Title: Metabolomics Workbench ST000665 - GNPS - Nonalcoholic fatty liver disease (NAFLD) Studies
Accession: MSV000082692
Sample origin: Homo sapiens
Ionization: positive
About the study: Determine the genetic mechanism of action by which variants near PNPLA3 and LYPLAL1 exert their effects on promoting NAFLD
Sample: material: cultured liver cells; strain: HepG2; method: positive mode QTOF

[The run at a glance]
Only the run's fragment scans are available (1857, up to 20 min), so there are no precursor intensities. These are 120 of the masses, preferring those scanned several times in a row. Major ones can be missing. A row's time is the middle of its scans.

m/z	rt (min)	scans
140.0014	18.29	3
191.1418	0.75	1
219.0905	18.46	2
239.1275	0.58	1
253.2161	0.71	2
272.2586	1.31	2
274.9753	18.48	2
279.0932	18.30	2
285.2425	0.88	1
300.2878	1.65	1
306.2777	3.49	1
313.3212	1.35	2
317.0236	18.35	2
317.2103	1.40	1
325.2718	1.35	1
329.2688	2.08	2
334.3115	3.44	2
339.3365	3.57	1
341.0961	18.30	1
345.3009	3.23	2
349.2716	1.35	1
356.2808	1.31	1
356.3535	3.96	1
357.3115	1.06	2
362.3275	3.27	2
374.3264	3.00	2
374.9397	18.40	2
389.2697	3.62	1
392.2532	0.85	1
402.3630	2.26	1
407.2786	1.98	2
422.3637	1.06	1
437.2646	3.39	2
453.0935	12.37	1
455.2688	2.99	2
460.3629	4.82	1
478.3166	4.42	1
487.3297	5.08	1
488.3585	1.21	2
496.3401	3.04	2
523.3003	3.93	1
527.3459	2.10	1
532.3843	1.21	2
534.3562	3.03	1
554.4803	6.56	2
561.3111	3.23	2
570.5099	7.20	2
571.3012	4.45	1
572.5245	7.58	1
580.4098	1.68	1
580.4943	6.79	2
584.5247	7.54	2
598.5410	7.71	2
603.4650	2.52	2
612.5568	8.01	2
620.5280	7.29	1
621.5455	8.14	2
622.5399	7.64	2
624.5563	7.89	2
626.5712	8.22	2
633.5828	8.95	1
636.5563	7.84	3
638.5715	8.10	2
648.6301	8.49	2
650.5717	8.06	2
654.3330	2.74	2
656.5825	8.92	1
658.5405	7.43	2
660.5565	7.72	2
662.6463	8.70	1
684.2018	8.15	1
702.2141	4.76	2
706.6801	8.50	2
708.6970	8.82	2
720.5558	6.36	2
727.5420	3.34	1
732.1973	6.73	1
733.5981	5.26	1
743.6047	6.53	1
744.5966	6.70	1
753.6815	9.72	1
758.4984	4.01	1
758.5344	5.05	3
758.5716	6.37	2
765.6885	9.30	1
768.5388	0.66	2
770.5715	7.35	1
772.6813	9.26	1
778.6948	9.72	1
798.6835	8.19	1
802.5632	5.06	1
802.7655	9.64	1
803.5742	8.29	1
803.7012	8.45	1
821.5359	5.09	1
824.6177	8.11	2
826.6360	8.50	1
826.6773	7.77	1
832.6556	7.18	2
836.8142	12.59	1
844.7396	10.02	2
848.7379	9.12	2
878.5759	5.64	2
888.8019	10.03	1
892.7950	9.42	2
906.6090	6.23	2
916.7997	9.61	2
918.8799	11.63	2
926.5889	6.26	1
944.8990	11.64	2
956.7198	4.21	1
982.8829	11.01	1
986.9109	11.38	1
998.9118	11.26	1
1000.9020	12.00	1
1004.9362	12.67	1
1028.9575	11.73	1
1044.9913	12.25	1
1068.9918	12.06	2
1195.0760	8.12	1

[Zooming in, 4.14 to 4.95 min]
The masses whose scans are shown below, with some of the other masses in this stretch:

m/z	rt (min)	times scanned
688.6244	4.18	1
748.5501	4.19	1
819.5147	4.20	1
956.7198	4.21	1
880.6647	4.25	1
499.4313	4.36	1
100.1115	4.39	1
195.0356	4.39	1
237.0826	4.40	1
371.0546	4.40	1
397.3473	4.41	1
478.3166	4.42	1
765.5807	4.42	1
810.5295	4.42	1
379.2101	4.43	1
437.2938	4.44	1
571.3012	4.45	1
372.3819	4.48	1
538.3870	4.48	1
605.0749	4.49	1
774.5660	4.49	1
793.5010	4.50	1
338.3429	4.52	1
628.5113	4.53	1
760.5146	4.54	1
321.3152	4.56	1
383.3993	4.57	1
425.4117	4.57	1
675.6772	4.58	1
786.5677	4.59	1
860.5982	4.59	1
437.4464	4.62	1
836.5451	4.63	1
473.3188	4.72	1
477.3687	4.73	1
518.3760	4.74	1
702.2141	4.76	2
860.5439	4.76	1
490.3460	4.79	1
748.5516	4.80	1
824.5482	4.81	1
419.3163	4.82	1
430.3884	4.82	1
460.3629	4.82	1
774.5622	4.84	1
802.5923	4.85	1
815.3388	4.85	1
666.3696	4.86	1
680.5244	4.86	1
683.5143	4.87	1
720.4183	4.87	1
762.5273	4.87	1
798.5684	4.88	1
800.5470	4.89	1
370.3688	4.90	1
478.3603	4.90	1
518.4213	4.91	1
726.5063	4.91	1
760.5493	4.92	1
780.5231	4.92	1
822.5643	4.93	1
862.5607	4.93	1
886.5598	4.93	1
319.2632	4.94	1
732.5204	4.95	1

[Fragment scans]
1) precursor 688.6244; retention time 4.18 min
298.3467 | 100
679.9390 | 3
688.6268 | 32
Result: Ranked ion formulas (unconfirmed): C44H82NO4+, score 0.51.

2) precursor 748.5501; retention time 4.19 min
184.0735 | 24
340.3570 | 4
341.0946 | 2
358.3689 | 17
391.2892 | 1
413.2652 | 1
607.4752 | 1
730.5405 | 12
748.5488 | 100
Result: Ion formula probably C40H79NO9P+. A better scan would help confirm this. Estimated probability 0.72.
Assigned peaks: 184.0735: C5H15NO4P+; 340.3570: C22H46NO+; 358.3689: C22H48NO2+; 413.2652: C19H42O7P+; 730.5405: C40H77NO8P+ (loss of H2O); 748.5488: C40H79NO9P+ (precursor)

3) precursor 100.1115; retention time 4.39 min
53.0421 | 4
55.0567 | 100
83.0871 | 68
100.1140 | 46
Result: The ion is C6H14N+. A better scan would help confirm this.

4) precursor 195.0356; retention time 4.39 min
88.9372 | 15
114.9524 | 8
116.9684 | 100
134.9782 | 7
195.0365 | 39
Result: Likely inorganic or metal-containing ion. Estimated probability 0.80.

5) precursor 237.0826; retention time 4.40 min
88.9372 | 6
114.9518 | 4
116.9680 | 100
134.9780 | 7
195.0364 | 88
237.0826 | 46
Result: Likely inorganic or metal-containing ion. Estimated probability 0.93.

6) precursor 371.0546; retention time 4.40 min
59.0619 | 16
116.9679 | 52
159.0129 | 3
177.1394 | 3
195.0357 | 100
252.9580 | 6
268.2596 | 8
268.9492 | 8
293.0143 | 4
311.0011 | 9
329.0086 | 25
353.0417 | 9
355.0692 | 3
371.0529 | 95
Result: Likely metal adduct ion. Estimated probability 0.78.

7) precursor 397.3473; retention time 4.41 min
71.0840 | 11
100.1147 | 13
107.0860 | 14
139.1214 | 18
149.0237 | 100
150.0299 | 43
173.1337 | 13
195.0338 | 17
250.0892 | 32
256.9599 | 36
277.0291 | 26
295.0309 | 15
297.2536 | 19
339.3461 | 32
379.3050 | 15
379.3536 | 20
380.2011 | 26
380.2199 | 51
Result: Ion formula probably C28H45O+. Some main peaks are unassigned, so the spectrum may be mixed.

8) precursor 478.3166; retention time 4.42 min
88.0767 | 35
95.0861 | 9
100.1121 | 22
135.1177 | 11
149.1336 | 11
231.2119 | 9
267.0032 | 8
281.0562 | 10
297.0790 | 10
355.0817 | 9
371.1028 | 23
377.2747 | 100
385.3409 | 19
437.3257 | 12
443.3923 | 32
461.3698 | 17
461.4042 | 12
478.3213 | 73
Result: Low-mass fragments fit 149.1336 C11H17+, 135.1177 C10H15+, 100.1121 C6H14N+, 95.0861 C7H11+, 88.0767 C4H10NO+.

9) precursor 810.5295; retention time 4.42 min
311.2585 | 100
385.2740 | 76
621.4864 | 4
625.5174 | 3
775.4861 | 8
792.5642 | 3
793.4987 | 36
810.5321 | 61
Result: Likely formula C44H73O10P ([M+NH4]+, ion C44H77NO10P+). Estimated probability 0.98. Likely class: Glycerophospholipids.
Assigned peaks: 311.2585: C19H35O3+; 793.4987: C44H74O10P+ (loss of NH3); 810.5321: C44H77NO10P+ (precursor)

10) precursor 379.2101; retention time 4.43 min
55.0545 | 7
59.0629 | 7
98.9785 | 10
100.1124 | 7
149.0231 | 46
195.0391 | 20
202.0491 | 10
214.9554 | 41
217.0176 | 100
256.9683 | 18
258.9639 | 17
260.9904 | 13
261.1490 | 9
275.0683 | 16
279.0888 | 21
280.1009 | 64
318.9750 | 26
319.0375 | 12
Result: Low-mass fragments fit 100.1124 C6H14N+, 55.0545 C4H7+.

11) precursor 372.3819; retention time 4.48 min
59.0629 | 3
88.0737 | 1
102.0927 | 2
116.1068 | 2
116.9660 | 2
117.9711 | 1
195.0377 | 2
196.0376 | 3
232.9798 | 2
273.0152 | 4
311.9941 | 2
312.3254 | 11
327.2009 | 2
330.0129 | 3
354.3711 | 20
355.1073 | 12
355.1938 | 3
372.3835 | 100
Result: Losses from the precursor: H2O to 354.3711. Low-mass fragments fit 102.0927 C5H12NO+.

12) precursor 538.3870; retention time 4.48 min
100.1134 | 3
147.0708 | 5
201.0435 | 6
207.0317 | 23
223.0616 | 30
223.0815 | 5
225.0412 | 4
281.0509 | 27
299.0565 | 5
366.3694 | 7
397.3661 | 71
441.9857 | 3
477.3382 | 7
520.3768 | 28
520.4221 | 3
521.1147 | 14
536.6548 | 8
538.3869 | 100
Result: Level 3: LPE 22:0 | C27H56NO7P | [M+H]+.
Assigned peaks: 100.1134: C6H14N+; 397.3661: C25H49O3+; 477.3382: C25H50O6P+ (loss of C2H7NO); 520.3768: C27H55NO6P+ (loss of H2O); 538.3869: C27H57NO7P+ (precursor)

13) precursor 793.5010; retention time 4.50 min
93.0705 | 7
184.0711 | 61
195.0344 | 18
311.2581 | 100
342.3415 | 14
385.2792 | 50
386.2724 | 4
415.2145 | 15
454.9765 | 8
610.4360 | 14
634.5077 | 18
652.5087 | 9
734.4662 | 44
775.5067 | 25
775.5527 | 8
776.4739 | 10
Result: Comes out with scan 9, and the two masses fit one molecule, C44H73O10P, as [M+NH4]+ there and [M+H]+ here. Without that clue: Losses from the precursor: NH3 to 776.4739. Low-mass fragments fit 93.0705 C7H9+.

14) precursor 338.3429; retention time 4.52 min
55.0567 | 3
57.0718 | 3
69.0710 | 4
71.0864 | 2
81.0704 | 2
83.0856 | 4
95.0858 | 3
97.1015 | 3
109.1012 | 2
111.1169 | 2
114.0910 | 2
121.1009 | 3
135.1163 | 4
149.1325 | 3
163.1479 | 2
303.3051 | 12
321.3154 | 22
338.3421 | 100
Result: [M+H]+ of FA 22:1 amide, C22H43NO; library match, given at the level the spectrum supports. Class: fatty acid amide.
Assigned peaks: 69.0710: C5H9+; 71.0864: C5H11+; 81.0704: C6H9+; 83.0856: C6H11+; 95.0858: C7H11+; 97.1015: C7H13+; 109.1012: C8H13+; 111.1169: C8H15+; 114.0910: C6H12NO+; 121.1009: C9H13+; 135.1163: C10H15+; 149.1325: C11H17+; 163.1479: C12H19+; 303.3051: C22H39+ (loss of H2O + NH3); 321.3154: C22H41O+ (loss of NH3); 338.3421: C22H44NO+ (precursor)

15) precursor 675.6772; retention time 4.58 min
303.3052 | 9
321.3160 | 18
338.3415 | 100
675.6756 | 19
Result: Appears at about the same time as scan 14, and together they fit one molecule, C22H43NO, as [M+H]+ there and [2M+H]+ here. So this ion is probably C44H87N2O2+.
Assigned peaks: 303.3052: C22H39+; 321.3160: C22H41O+; 338.3415: C22H44NO+; 675.6756: C44H87N2O2+ (precursor)

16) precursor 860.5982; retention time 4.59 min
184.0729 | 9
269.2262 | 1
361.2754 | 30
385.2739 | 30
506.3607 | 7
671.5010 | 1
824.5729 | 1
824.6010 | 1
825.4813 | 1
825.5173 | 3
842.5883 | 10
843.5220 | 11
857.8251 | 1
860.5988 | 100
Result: Ion formula probably C46H87NO11P+. Estimated probability 0.80.
Chance of each structure for C46H87NO11P [M+H]+: CCCCCCCCCCCCCCCCCC(=O)OCC(COP(=O)(O)OCC[N+](C)(C)C)OC(=O)CCCCCCC1C(O)CC(=O)C1C=CC(O)CCCCC, p=0.09; CCCCCCCCCCCCCCCCCC(=O)OC(COC(=O)CCCCCCC1C(O)CC(=O)C1C=CC(O)CCCCC)COP(=O)(O)OCC[N+](C)(C)C, p=0.04; none of these, p=0.87
Assigned peaks: 184.0729: C5H15NO4P+; 361.2754: C23H37O3+; 506.3607: C26H53NO6P+; 842.5883: C46H85NO10P+ (loss of H2O); 860.5988: C46H87NO11P+ (precursor)

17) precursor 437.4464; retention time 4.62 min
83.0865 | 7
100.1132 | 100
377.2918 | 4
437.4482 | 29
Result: Likely formula C28H56N2O ([M+H]+, ion C28H57N2O+). Estimated probability 0.94.
Assigned peaks: 83.0865: C6H11+; 100.1132: C6H14N+; 437.4482: C28H57N2O+ (precursor)

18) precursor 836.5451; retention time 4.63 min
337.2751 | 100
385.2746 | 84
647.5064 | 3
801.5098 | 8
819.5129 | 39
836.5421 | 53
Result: Likely formula C46H75O10P ([M+NH4]+, ion C46H79NO10P+). Estimated probability 0.98.
Assigned peaks: 337.2751: C21H37O3+; 801.5098: C46H74O9P+ (loss of H2O + NH3); 819.5129: C46H76O10P+ (loss of NH3); 836.5421: C46H79NO10P+ (precursor)

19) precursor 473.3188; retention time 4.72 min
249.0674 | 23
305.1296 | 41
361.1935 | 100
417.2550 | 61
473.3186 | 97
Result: Likely formula C29H45O3P ([M+H]+, ion C29H46O3P+). Estimated probability 0.92. Likely class: Benzene and substituted derivatives.
Chance of each structure for C29H45O3P [M+H]+: CC(C)(C)c1ccc(OP(C)(=O)Oc2ccc(C(C)(C)C)cc2C(C)(C)C)c(C(C)(C)C)c1, p=0.25; bis(2,4-ditert-butylphenyl) methyl phosphite, COP(Oc1ccc(C(C)(C)C)cc1C(C)(C)C)Oc1ccc(C(C)(C)C)cc1C(C)(C)C, p=0.14; Cc1cc(C(C)(C)C)c(OP(O)Oc2ccc(C(C)(C)C)cc2C(C)(C)C)c(C(C)(C)C)c1, p=0.11; none of these, p=0.50
Assigned peaks: 249.0674: C13H14O3P+; 305.1296: C17H22O3P+; 361.1935: C21H30O3P+; 417.2550: C25H38O3P+ (loss of C4H8); 473.3186: C29H46O3P+ (precursor)

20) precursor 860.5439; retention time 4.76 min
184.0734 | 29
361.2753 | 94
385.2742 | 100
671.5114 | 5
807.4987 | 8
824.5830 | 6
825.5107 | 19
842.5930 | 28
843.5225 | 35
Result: The ion is C48H79NO10P+. Estimated probability 1.00. Likely class: Glycerophospholipids.
Assigned peaks: 184.0734: C5H15NO4P+; 361.2753: C23H37O3+; 807.4987: C48H72O8P+ (loss of 2 H2O + NH3); 825.5107: C48H74O9P+ (loss of H2O + NH3); 843.5225: C48H76O10P+ (loss of NH3)

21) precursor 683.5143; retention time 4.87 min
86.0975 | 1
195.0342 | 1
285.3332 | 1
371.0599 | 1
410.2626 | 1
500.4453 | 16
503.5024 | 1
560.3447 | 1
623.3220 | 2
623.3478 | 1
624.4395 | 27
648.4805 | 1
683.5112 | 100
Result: Likely formula C36H73N2O6P ([M+Na]+, ion C36H73N2NaO6P+). Estimated probability 0.93.
Assigned peaks: 86.0975: C5H12N+; 624.4395: C33H64NNaO6P+ (loss of C3H9N); 683.5112: C36H73N2NaO6P+ (precursor)

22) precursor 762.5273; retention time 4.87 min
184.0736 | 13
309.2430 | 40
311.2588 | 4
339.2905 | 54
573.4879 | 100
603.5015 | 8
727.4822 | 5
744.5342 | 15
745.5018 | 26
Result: Level 3: PG 34:3 | C40H73O10P | [M+NH4]+.
Assigned peaks: 309.2430: C19H33O3+; 311.2588: C19H35O3+; 339.2905: C21H39O3+; 573.4879: C37H65O4+; 603.5015: C38H67O5+; 745.5018: C40H74O10P+ (loss of NH3)

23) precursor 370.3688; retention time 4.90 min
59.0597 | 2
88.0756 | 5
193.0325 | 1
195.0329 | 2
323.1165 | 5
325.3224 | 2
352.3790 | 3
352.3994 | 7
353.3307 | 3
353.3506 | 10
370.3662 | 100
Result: Low-mass fragments fit 88.0756 C4H10NO+, 59.0597 C2H7N2+.

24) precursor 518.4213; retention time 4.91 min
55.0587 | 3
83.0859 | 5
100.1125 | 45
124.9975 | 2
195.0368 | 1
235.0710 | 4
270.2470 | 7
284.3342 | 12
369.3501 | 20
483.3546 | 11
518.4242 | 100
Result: Low-mass fragments fit 100.1125 C6H14N+, 83.0859 C6H11+.

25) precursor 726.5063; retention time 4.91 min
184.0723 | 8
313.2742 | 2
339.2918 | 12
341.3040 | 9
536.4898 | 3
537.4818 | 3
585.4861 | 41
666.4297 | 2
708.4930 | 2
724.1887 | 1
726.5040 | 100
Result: The ion is C40H73NO8P+. Estimated probability 0.90.
Assigned peaks: 313.2742: C19H37O3+; 339.2918: C21H39O3+; 341.3040: C21H41O3+; 585.4861: C38H65O4+; 708.4930: C40H71NO7P+ (loss of H2O); 726.5040: C40H73NO8P+ (precursor)

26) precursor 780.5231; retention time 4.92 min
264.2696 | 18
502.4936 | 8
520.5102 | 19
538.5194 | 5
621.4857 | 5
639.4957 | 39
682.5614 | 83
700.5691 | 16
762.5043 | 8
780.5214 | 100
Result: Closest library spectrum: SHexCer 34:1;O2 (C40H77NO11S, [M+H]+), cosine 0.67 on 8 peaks; too weak to name it. Losses from the precursor: SO3 to 700.5691.

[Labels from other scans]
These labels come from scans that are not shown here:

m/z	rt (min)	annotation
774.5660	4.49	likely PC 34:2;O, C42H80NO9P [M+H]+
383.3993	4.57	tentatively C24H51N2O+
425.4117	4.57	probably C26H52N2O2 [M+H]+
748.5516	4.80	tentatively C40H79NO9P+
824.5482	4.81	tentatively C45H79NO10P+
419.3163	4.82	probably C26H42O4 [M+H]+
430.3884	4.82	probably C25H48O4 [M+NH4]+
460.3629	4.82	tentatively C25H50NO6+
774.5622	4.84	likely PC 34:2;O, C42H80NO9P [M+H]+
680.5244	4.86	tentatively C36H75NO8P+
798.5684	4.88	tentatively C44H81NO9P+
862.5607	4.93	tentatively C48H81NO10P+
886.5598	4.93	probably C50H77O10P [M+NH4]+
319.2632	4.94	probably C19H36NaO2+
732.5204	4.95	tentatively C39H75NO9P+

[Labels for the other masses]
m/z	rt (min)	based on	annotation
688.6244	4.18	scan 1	not assigned
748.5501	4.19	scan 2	tentatively C40H79NO9P+
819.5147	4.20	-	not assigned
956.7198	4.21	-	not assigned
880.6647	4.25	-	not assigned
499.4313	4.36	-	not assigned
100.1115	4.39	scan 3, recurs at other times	probably C6H14N+ (perhaps background, or a peak's tail)
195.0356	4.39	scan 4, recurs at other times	probably an inorganic or metal-containing ion (perhaps background, or a peak's tail)
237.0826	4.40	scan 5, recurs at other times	probably an inorganic or metal-containing ion (perhaps background, or a peak's tail)
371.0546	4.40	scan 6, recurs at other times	probably a metal adduct ion (perhaps background, or a peak's tail)
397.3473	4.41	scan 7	tentatively C28H45O+ (the spectrum may be mixed)
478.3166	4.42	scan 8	not assigned
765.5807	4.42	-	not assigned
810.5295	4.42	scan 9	probably C44H73O10P [M+NH4]+
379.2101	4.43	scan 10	not assigned
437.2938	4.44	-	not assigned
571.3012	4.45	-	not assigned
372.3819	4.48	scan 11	not assigned
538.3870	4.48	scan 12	LPE 22:0, C27H56NO7P [M+H]+
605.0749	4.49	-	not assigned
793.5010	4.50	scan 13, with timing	probably [M+H]+ of the molecule that gives 810.5295 (C44H73O10P)
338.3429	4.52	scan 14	putatively FA 22:1 amide, C22H43NO [M+H]+, usually a lab contaminant
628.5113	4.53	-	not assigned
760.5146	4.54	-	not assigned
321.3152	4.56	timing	probably [M+H-NH3]+ of the molecule that gives 338.3429 (putatively FA 22:1 amide), usually a lab contaminant
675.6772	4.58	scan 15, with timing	probably [2M+H]+ of the molecule that gives 338.3429 (putatively FA 22:1 amide), usually a lab contaminant
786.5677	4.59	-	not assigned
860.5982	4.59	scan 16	tentatively C46H87NO11P+
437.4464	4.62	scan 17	probably C28H56N2O [M+H]+
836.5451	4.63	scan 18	probably C46H75O10P [M+NH4]+
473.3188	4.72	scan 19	probably C29H45O3P [M+H]+
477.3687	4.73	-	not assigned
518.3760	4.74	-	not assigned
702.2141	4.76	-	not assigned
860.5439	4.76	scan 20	C48H79NO10P+
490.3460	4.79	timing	probably [M+NH4]+ of the molecule that gives 473.3188 (C29H45O3P)
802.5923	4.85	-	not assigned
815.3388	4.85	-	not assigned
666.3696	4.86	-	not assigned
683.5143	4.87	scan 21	probably C36H73N2O6P [M+Na]+
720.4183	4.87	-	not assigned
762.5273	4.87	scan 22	PG 34:3 or its isomer BMP, C40H73O10P [M+NH4]+
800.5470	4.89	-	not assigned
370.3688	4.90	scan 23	not assigned
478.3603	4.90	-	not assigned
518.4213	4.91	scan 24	not assigned
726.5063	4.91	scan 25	C40H73NO8P+
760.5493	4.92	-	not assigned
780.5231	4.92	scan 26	not assigned
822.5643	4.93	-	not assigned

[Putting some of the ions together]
- At 4.42 min, 2 masses probably come from one molecule, C44H73O10P: 810.5295 [M+NH4]+ and 793.5010 [M+H]+.
- At 4.52 min, 3 masses probably come from one molecule, putatively FA 22:1 amide (C22H43NO), usually a lab contaminant: 338.3429 [M+H]+, 675.6772 [2M+H]+ and 321.3152 [M+H-NH3]+.
- At 4.72 min, 2 masses probably come from one molecule, C29H45O3P: 473.3188 [M+H]+ and 490.3460 [M+NH4]+.